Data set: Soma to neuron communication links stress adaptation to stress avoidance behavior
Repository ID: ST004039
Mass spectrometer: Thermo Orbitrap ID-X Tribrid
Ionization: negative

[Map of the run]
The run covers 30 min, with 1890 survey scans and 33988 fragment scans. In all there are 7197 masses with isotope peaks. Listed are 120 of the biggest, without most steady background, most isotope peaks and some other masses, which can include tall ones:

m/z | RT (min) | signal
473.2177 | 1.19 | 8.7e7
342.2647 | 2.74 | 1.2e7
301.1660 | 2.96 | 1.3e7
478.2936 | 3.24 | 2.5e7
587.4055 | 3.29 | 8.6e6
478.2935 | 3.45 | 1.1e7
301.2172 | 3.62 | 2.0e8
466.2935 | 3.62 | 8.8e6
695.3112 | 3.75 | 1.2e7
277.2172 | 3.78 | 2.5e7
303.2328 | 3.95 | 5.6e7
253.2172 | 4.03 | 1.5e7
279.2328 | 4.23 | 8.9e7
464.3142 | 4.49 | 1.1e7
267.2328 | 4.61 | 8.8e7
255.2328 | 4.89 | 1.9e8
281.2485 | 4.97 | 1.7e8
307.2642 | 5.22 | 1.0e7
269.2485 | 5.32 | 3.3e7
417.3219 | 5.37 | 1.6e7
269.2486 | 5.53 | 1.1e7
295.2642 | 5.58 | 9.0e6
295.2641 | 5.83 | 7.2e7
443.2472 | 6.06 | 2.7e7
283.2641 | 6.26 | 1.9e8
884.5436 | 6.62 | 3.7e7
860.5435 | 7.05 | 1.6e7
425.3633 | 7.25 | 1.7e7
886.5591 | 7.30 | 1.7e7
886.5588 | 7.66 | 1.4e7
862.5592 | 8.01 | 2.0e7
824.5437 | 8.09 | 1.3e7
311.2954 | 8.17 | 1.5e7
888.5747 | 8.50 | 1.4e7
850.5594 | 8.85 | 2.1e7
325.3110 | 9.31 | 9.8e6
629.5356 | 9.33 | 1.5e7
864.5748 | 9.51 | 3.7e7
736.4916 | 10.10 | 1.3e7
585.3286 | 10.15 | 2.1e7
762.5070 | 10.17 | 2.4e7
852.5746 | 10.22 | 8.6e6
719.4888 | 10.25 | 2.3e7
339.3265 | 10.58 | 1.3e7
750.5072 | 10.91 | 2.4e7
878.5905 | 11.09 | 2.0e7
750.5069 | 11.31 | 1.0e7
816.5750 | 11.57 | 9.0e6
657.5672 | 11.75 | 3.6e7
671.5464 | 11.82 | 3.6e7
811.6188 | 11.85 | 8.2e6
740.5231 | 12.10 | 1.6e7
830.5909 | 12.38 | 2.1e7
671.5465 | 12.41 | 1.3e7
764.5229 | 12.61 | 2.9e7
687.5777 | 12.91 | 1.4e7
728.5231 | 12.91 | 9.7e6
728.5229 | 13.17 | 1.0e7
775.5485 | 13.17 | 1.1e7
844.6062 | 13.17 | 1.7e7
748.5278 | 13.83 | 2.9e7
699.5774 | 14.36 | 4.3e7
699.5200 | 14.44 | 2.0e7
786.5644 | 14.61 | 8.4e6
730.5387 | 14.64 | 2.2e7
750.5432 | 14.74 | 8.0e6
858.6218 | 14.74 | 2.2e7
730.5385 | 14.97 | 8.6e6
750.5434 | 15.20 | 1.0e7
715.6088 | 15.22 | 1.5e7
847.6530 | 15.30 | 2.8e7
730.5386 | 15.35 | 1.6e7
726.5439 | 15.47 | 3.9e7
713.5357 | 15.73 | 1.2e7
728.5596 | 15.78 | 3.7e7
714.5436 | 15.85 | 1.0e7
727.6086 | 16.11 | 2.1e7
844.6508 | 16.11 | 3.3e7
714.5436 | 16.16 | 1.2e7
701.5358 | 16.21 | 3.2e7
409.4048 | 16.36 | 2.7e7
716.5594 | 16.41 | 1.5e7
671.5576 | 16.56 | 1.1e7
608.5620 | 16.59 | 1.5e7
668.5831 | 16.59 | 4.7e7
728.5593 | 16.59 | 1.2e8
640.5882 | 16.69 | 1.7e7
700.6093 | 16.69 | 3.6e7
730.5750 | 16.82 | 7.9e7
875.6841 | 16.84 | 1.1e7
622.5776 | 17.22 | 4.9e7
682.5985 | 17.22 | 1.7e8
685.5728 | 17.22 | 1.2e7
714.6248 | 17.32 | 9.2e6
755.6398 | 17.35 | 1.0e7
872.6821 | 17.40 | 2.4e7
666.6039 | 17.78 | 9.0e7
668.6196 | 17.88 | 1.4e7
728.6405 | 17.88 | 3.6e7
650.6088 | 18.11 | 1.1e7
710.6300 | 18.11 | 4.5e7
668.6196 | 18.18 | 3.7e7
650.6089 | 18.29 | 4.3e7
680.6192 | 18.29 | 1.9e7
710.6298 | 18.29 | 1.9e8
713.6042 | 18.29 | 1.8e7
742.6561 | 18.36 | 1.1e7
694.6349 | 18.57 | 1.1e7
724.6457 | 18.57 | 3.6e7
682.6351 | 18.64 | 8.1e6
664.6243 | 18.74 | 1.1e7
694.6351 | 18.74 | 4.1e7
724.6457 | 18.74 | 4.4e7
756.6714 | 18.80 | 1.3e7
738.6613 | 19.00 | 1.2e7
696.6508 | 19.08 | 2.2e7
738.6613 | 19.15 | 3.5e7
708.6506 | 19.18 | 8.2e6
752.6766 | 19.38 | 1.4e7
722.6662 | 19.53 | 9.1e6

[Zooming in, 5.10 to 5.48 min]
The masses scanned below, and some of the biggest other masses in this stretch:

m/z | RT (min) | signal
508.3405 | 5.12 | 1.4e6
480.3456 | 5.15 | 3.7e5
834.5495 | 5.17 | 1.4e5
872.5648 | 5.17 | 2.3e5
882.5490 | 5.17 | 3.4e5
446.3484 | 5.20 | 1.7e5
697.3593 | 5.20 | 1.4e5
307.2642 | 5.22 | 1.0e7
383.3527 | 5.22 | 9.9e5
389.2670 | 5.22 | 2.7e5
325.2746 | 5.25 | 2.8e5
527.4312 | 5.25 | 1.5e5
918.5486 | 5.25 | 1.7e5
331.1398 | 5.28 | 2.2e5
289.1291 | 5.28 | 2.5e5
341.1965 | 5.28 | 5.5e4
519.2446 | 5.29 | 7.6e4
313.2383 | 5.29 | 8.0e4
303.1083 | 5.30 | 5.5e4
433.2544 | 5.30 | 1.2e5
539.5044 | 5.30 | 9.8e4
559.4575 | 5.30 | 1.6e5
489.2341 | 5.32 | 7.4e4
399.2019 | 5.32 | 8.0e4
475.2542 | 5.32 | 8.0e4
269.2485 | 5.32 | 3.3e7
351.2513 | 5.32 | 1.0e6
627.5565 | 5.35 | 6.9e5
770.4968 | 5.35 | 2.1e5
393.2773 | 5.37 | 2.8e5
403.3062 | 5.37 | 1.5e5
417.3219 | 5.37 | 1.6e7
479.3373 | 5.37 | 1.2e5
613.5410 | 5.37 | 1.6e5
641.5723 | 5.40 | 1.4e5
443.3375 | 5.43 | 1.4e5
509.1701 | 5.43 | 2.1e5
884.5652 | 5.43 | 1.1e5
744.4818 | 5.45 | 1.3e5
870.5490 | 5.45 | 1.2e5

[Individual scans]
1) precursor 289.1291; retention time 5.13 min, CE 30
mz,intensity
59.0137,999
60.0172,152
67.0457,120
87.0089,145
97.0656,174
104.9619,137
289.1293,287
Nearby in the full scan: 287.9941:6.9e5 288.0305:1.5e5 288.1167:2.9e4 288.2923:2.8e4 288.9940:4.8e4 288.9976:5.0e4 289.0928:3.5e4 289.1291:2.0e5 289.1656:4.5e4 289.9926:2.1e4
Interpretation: Fragment formulas: 97.0656 C6H9O-, 87.0089 C3H3O3-, 59.0137 C2H3O2-. Ion formula probably C13H21O7-. Estimated probability 0.77. The spectrum may be mixed.

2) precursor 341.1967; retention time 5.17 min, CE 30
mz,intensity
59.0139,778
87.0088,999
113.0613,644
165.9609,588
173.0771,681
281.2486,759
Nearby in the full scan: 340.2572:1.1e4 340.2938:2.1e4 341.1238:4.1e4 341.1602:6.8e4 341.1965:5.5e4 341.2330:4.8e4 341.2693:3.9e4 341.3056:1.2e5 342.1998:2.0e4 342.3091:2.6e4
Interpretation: Ion formula probably C18H29O6-. Estimated probability 0.65. The spectrum may be mixed.

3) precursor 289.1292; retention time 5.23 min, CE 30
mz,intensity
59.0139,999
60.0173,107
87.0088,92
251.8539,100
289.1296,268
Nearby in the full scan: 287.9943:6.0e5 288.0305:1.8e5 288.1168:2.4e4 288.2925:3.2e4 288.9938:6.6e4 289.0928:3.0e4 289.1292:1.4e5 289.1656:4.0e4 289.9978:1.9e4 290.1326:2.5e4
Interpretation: Ion formula C13H21O7-; adduct and structure open. Estimated probability 0.91.

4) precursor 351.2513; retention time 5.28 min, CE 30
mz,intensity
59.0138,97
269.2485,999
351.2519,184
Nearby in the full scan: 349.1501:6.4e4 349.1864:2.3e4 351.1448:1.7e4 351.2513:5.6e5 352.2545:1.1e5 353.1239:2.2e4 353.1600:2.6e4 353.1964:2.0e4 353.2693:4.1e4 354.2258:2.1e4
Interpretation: Likely formula C18H36O2 ([M-H+HCOONa]-, ion C19H36NaO4-). This ion alone may not settle the call. Estimated probability 0.82.

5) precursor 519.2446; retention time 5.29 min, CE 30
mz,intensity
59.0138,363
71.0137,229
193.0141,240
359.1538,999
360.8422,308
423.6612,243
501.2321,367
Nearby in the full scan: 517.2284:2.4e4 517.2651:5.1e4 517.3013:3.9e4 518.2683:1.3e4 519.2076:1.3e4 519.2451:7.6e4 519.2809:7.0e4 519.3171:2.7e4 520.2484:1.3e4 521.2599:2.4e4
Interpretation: Ion formula probably C24H39O12-. This ion alone may not settle the call. The spectrum may be mixed.

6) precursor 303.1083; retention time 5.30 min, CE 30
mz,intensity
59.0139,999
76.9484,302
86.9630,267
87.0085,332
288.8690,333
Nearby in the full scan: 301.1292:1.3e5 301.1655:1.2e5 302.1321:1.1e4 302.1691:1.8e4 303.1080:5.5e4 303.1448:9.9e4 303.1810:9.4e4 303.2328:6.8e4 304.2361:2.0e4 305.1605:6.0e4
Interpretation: Ion formula probably C13H19O8-. Estimated probability 0.88. The spectrum may be mixed.

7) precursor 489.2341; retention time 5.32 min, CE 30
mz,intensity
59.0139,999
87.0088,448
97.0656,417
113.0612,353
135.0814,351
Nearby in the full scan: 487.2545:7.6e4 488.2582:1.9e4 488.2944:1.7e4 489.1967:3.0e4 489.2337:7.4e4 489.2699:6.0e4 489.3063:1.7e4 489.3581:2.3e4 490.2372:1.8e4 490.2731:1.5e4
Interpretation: Peaks explained: 113.0612 C6H9O2-, 97.0656 C6H9O-, 87.0088 C3H3O3-, 59.0139 C2H3O2-. Ion formula probably C23H37O11-. Estimated probability 0.62. The spectrum may be mixed.

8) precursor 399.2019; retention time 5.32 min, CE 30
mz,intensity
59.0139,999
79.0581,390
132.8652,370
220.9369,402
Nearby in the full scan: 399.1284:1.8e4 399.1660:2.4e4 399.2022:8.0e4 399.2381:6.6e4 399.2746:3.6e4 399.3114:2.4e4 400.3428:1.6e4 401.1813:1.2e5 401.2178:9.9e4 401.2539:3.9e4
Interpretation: Ion formula probably C20H31O8-. Much of the strong signal is not assigned to this ion. The spectrum may be mixed.

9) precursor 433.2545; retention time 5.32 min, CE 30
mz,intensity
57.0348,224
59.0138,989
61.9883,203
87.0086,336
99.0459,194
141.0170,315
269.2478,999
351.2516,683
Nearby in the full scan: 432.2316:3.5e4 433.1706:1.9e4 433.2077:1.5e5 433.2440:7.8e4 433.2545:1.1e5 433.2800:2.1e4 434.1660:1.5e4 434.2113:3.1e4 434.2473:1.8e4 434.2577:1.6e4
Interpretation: No confident formula. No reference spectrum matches. The spectrum may be mixed.

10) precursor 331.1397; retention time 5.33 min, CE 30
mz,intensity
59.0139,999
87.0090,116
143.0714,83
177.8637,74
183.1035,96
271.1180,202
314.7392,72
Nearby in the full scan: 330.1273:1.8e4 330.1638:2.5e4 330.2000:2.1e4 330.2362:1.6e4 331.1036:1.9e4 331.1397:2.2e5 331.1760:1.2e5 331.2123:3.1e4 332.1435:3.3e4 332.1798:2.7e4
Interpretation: Ion formula C15H23O8-; adduct and structure open. Estimated probability 0.99.

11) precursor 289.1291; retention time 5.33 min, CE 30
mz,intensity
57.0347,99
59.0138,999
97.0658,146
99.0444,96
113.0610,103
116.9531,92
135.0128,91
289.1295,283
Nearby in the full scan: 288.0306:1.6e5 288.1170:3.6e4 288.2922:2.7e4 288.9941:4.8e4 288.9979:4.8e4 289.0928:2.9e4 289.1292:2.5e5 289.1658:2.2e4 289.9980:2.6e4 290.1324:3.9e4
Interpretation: Ion formula probably C13H21O7-. Estimated probability 0.77.

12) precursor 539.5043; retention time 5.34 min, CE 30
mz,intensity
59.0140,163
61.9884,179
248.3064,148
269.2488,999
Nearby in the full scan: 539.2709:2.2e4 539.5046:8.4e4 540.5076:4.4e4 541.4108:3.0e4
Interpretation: Ion formula C34H67O4-; adduct and structure open. Estimated probability 0.93.

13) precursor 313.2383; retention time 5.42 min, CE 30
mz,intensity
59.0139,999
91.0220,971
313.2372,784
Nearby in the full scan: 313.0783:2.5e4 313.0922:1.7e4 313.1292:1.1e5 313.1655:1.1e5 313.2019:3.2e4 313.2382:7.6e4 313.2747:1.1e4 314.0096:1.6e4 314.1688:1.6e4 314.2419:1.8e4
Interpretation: Ion formula probably C18H33O4-. Estimated probability 0.57. The spectrum may be mixed.

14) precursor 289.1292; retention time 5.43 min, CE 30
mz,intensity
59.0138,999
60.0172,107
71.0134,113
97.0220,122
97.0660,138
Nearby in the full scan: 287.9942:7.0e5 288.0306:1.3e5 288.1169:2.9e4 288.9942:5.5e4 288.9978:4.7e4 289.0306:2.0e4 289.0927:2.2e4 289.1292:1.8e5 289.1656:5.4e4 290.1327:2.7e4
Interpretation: Ion formula C13H21O7-; adduct and structure open. A better scan would help confirm this. Estimated probability 0.97. The spectrum may be mixed.

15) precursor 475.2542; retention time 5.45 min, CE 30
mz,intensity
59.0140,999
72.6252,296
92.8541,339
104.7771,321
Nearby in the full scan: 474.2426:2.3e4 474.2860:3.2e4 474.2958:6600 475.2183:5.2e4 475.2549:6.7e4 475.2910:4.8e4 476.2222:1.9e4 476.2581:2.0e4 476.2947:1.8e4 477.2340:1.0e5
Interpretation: Ion formula C23H39O10-; adduct and structure open. This ion alone may not settle the call. Estimated probability 0.94. The spectrum may be mixed.

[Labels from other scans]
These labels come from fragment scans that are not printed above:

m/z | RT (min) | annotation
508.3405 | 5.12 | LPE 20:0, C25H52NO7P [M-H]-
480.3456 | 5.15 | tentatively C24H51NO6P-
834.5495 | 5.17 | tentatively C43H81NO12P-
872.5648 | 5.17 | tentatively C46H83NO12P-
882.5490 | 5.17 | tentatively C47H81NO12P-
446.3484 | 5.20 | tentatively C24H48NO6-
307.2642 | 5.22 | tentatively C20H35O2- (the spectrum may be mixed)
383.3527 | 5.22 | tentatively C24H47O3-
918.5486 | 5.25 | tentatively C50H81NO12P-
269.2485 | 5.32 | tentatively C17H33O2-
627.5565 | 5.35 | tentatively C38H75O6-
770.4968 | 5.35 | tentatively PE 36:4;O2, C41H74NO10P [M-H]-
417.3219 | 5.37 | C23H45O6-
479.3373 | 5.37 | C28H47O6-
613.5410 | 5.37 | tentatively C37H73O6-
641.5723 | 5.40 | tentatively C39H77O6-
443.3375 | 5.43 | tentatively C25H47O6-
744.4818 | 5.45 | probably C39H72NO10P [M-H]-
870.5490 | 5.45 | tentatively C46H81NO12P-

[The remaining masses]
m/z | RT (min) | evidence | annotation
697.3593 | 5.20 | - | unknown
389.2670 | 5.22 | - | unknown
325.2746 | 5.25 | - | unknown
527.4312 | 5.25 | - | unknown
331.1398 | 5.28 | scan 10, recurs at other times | C15H23O8- (perhaps background, or a peak's tail)
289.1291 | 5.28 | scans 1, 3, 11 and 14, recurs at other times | tentatively C13H21O7- (the spectrum may be mixed) (perhaps background, or a peak's tail)
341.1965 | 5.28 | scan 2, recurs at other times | tentatively C18H29O6- (the spectrum may be mixed) (perhaps background, or a peak's tail)
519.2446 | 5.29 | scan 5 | tentatively C24H39O12- (the spectrum may be mixed)
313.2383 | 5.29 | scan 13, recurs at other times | tentatively C18H33O4- (the spectrum may be mixed) (perhaps background, or a peak's tail)
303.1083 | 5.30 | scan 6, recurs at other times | tentatively C13H19O8- (the spectrum may be mixed) (perhaps background, or a peak's tail)
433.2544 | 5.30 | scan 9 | unknown
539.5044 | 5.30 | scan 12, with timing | probably [2M-H]- of the molecule that gives 269.2485 (tentatively C17H34O2)
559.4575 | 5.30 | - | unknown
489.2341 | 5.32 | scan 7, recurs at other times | tentatively C23H37O11- (the spectrum may be mixed) (perhaps background, or a peak's tail)
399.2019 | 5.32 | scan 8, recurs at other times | tentatively C20H31O8- (the spectrum may be mixed) (perhaps background, or a peak's tail)
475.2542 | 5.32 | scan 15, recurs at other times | probably C23H39O10- (the spectrum may be mixed) (perhaps background, or a peak's tail)
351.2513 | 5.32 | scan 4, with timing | probably [M-H+CH3COONa]- of the molecule that gives 269.2485 (tentatively C17H34O2)
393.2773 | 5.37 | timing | probably [M+Cl]- of the molecule that gives 417.3219 (C21H42O4)
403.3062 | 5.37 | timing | probably [M+HCOO]- of the molecule that gives 417.3219 (C21H42O4)
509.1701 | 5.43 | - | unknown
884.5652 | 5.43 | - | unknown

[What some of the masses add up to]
- At 5.32 min, 3 masses probably come from one molecule, C17H34O2: 269.2485 [M-H]-, 351.2513 [M-H+CH3COONa]- and 539.5044 [2M-H]-.
- At 5.37 min, 3 masses probably come from one molecule, C21H42O4: 417.3219 [M+CH3COO]-, 403.3062 [M+HCOO]- and 393.2773 [M+Cl]-.